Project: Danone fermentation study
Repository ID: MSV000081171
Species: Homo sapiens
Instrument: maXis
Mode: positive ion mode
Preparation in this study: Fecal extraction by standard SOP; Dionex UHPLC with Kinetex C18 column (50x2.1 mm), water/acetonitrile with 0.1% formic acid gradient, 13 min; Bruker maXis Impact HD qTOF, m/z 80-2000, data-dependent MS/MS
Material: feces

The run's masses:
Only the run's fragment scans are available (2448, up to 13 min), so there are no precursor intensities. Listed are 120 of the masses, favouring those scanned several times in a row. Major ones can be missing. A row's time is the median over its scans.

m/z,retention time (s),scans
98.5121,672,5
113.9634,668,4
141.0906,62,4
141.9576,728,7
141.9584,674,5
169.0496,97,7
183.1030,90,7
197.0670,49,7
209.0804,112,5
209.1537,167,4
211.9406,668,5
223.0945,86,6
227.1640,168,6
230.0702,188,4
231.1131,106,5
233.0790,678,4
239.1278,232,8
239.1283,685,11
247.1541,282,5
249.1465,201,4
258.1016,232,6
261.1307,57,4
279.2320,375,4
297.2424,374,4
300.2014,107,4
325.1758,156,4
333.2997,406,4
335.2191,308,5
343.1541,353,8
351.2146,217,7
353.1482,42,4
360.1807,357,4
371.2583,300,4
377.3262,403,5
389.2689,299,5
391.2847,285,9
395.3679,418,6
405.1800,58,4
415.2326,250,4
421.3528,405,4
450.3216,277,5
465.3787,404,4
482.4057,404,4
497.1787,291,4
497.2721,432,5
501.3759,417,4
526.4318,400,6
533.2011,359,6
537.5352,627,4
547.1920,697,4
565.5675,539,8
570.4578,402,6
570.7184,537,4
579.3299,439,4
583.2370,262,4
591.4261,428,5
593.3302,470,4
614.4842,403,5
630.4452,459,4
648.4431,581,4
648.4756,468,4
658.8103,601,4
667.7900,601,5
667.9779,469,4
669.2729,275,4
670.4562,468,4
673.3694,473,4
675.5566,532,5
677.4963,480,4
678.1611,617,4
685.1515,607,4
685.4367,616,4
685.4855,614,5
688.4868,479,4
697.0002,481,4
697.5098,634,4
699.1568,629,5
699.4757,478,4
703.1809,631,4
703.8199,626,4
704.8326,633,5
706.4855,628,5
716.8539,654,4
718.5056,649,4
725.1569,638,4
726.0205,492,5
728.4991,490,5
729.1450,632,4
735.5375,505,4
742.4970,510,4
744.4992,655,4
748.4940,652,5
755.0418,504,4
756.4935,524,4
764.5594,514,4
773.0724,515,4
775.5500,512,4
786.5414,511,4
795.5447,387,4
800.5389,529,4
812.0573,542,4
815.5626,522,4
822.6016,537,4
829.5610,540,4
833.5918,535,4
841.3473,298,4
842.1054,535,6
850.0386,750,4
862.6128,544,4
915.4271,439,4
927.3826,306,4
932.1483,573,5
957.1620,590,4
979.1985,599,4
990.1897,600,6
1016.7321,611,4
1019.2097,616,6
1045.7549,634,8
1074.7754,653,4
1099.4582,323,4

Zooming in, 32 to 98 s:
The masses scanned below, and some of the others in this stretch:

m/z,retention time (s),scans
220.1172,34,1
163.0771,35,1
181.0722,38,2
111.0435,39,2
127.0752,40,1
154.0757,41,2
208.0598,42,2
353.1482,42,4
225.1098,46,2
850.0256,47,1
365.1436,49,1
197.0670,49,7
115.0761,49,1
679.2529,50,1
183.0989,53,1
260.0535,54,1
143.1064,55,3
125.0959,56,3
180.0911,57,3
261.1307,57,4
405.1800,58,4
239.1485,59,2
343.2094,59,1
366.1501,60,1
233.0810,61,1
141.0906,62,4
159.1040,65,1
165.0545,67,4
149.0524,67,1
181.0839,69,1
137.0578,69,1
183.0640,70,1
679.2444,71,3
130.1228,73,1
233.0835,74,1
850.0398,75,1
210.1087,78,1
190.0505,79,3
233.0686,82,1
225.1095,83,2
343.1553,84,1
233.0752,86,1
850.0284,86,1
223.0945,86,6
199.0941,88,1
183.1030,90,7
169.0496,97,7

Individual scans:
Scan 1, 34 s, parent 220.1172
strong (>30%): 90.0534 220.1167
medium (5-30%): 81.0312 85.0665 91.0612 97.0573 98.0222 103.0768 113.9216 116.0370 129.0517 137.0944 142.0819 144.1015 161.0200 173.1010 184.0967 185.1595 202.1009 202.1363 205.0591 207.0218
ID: Ion formula probably C9H18NO5+. A better scan would help confirm this.

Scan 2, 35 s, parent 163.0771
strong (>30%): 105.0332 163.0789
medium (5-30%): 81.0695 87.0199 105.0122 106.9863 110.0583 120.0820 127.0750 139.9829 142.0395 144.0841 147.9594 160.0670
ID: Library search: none. No confident formula.

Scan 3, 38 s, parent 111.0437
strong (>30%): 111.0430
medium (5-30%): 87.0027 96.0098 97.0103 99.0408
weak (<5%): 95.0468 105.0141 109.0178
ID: Ion formula probably C6H7O2+. A better scan would help confirm this.

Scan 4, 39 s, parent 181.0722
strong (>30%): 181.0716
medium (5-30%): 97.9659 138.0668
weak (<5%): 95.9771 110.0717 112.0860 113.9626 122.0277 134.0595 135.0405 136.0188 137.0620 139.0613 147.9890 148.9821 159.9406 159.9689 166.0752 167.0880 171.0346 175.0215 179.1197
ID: [M+H]+ of C7H8N4O2; best candidate, uncertain: Theobromine, Cn1cnc2c1c(=O)[nH]c(=O)n2C.

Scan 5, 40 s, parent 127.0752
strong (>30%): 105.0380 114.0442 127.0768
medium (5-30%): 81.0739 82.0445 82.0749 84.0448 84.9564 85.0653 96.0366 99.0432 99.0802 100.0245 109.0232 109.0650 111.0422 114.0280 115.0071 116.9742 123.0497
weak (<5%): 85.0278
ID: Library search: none. No confident formula. Neutral losses: H2O to 109.0650. Small ions: 109.0650 C7H9O+, 99.0802 C6H11O+, 85.0653 C5H9O+, 84.0448 C4H6NO+.

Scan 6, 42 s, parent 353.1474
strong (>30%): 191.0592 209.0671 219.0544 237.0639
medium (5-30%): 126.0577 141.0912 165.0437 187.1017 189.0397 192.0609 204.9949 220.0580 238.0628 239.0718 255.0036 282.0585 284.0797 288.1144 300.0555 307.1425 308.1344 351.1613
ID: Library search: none. No confident formula. Neutral losses: CH2O2 to 307.1425. Small ions: 141.0912 C8H13O2+.

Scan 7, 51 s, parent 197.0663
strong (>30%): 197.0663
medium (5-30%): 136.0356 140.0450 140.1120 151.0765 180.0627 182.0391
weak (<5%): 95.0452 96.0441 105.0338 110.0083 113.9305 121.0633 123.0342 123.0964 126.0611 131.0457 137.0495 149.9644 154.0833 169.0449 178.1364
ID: Composition C7H9N4O3+; not identified further. A better scan would help confirm this.

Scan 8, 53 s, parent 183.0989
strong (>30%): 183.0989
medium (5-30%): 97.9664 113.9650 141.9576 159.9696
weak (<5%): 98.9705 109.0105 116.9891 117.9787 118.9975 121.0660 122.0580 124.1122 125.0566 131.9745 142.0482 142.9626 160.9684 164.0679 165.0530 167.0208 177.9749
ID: Likely inorganic or metal-containing ion.

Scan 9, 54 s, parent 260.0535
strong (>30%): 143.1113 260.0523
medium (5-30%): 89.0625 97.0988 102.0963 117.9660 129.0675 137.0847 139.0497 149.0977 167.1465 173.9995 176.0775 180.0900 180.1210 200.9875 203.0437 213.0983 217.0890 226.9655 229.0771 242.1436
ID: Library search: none. No confident formula. Small ions: 139.0497 C6H7N2O2+.

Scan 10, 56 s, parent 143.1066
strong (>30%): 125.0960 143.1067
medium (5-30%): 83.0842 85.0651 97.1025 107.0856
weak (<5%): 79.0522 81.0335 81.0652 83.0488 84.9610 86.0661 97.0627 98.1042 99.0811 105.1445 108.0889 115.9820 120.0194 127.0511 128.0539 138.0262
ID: Ion C8H15O2+, likely [M+H]+ of C8H14O2; structure open. A better scan would help confirm this.
Peak assignments:
83.0488 C5H7O+ (loss of C3H8O)
85.0651 C5H9O+ (loss of C3H6O)
107.0856 C8H11+ (loss of 2 H2O)
125.0960 C8H13O+ (loss of H2O)
143.1067 precursor
Structure candidates for C8H14O2 [M+H]+, most likely first:
gamma-Octanolactone, CCCCC1CCC(=O)O1, p=0.31
4-butyloxolan-2-one, CCCCC1COC(=O)C1, p=0.06
3,4-diethyloxolan-2-one, CCC1COC(=O)C1CC, p=0.06
other, p=0.57

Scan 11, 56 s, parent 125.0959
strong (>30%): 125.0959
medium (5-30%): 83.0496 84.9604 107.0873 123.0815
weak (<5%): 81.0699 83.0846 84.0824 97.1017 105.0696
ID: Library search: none. No confident formula. Neutral losses: CO to 97.1017, C2H2O to 83.0846, C3H6 to 83.0496. Small ions: 83.0496 C5H7O+, 81.0699 C6H9+.

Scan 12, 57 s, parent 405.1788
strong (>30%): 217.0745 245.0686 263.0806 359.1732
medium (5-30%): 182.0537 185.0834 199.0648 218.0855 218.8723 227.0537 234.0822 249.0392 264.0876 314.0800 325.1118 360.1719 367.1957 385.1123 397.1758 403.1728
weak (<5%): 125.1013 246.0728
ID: Ion formula probably C22H26N2NaO4+. A better scan would help confirm this.
Peak assignments:
245.0686 C14H10N2NaO+ (loss of C8H16O3)
263.0806 C16H11N2O2+
359.1732 C21H24N2NaO2+ (loss of CH2O2)

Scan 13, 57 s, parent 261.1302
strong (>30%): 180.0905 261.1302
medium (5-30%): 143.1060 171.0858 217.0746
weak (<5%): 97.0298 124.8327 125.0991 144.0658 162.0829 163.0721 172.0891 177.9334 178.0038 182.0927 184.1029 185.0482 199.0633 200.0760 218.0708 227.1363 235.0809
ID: Ion formula probably C10H22NaO6+. This ion alone may not settle the call.

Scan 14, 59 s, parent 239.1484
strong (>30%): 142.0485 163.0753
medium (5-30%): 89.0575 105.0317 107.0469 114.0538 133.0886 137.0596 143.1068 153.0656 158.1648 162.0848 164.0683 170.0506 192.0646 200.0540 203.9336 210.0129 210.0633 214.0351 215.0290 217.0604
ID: Ion formula probably C10H23O6+. A better scan would help confirm this. Some main peaks are unassigned, so the spectrum may be mixed.

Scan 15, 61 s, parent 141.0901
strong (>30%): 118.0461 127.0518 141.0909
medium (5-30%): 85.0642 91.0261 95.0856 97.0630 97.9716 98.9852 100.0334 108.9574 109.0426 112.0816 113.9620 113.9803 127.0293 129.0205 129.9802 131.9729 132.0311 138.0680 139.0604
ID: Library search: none. No confident formula. Neutral losses: CH2O2 to 95.0856. Small ions: 95.0856 C7H11+.

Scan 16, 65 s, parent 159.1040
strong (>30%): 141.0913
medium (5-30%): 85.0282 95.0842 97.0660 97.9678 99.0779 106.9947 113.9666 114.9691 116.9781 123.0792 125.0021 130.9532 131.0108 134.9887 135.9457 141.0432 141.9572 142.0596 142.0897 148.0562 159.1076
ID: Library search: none. No confident formula.

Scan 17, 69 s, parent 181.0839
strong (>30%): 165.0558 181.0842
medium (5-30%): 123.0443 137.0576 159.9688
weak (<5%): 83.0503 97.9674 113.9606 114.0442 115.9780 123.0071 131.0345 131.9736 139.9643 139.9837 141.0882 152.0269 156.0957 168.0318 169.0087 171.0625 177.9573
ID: Ion formula probably C8H14NaO3+. This ion alone may not settle the call.

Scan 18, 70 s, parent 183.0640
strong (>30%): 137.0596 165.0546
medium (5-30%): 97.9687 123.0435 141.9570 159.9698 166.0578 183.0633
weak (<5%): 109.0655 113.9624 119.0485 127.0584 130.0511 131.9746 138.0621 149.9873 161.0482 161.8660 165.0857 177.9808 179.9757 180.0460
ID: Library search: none. No confident formula. Neutral losses: CH2O2 to 137.0596, C2H4O2 to 123.0435. Small ions: 137.0596 C8H9O2+, 123.0435 C7H7O2+.

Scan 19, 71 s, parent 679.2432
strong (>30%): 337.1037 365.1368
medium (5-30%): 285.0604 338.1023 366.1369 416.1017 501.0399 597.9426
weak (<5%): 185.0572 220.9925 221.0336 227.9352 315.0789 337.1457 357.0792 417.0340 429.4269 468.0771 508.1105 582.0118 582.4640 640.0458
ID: Ion formula probably C35H35N8O5S+. A better scan would help confirm this.
Peak assignments:
508.1105 C32H18N3O2S+
Structure candidates for C35H34N8O5S [M+H]+, most likely first:
[C-]#[N+]C(=Cc1cc2c(s1)-c1ccc(N(C)CCOC(=O)NCc3ccc(COc4nc(N)nc5nc[nH]c45)cc3)cc1C2(C)C)C(=O)OC, p=0.10
COC(=O)C(C#N)=Cc1cc2c(s1)-c1ccc(N(C)CCOC(=O)NCc3ccc(COc4nc(N)nc5nc[nH]c45)cc3)cc1C2(C)C, p=0.04
other, p=0.86

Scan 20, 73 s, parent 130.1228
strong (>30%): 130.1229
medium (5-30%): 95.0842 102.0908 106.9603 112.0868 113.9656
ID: Ion C7H16NO+, likely [M+H]+ of C7H15NO; structure open.

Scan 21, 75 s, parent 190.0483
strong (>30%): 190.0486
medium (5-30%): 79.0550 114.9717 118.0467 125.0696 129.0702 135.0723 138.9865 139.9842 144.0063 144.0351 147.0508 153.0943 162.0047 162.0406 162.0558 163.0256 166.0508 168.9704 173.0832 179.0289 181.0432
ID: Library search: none. No confident formula. Neutral losses: C2H6O to 144.0063. Small ions: 162.0406 C6H4N5O+.

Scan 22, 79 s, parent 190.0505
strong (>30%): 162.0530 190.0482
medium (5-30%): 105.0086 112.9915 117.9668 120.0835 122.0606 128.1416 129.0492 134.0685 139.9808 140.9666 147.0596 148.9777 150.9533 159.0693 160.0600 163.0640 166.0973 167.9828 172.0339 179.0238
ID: Composition C10H8NO3+; not identified further. A better scan would help confirm this.

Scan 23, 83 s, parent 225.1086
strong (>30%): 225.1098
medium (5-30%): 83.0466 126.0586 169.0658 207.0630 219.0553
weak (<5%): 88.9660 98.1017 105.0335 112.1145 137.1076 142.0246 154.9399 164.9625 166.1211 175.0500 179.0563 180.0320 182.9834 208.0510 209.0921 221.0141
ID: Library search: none. No confident formula.

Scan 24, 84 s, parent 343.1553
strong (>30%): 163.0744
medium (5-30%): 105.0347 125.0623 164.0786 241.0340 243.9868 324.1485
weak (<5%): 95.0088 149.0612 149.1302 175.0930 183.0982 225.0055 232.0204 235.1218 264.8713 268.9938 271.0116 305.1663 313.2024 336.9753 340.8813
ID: [M+H]+ of C20H22O5; best candidate, uncertain: Di(propylene glycol) dibenzoate, CC(COCC(C)OC(=O)c1ccccc1)OC(=O)c1ccccc1. Likely class: Benzene and substituted derivatives. A better scan would help confirm this.
Peak assignments:
163.0744 C10H11O2+ (loss of C10H12O3)
Structure candidates for C20H22O5 [M+H]+, most likely first:
Di(propylene glycol) dibenzoate, CC(COCC(C)OC(=O)c1ccccc1)OC(=O)c1ccccc1, p=0.53
2-(2-benzoyloxypropoxy)propyl benzoate, CC(COC(=O)c1ccccc1)OCC(C)OC(=O)c1ccccc1, p=0.09
3-(3-benzoyloxypropoxy)propyl benzoate, O=C(OCCCOCCCOC(=O)c1ccccc1)c1ccccc1, p=0.08
2-(1-benzoyloxypropan-2-yloxy)propyl benzoate, CC(COC(=O)c1ccccc1)OC(C)COC(=O)c1ccccc1, p=0.07
other, p=0.23

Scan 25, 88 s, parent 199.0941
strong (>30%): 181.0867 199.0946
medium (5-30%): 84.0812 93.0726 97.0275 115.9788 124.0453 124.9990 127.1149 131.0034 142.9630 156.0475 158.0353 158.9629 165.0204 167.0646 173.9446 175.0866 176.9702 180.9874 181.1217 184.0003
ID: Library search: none. No confident formula.

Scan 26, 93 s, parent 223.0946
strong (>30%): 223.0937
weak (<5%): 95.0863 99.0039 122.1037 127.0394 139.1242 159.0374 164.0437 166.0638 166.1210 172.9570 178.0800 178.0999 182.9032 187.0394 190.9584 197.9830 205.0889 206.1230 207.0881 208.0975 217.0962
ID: Ion formula probably C10H16NaO4+. A better scan would help confirm this.

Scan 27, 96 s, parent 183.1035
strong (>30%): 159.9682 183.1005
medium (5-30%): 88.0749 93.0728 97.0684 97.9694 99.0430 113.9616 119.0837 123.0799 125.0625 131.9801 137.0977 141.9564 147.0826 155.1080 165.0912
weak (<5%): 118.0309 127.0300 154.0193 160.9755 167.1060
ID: Likely inorganic or metal-containing ion. A better scan would help confirm this.

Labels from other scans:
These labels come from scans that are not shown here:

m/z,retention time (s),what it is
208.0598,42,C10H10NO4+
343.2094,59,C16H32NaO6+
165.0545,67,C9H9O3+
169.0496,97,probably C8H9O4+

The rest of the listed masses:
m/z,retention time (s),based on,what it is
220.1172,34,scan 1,tentatively C9H18NO5+
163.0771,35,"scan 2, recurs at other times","unknown (perhaps background, or a peak's tail)"
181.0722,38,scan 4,"tentatively Theobromine, C7H8N4O2 [M+H]+"
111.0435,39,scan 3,tentatively C6H7O2+
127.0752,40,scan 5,unknown
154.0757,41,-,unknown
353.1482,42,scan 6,unknown
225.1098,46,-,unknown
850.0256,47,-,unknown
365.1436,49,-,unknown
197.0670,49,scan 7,probably C7H9N4O3+
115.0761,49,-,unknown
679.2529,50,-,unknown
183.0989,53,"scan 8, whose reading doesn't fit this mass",unknown
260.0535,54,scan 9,unknown
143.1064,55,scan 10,probably C8H14O2 [M+H]+
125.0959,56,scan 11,unknown
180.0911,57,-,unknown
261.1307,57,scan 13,tentatively C10H22NaO6+
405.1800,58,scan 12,tentatively C22H26N2NaO4+
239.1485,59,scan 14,tentatively C10H23O6+ (the spectrum may be mixed)
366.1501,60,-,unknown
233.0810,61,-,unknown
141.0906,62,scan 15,unknown
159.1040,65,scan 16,unknown
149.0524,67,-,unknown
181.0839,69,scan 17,tentatively C8H14NaO3+
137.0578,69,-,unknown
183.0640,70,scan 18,unknown
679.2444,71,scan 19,tentatively C35H35N8O5S+
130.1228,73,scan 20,probably C7H15NO [M+H]+
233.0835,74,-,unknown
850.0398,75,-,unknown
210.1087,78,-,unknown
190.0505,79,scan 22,probably C10H8NO3+
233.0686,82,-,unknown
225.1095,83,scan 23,unknown
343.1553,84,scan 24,"tentatively Di(propylene glycol) dibenzoate, C20H22O5 [M+H]+, usually a lab contaminant"
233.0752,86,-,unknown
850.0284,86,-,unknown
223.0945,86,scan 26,tentatively C10H16NaO4+
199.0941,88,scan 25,unknown
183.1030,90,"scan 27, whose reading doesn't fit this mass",unknown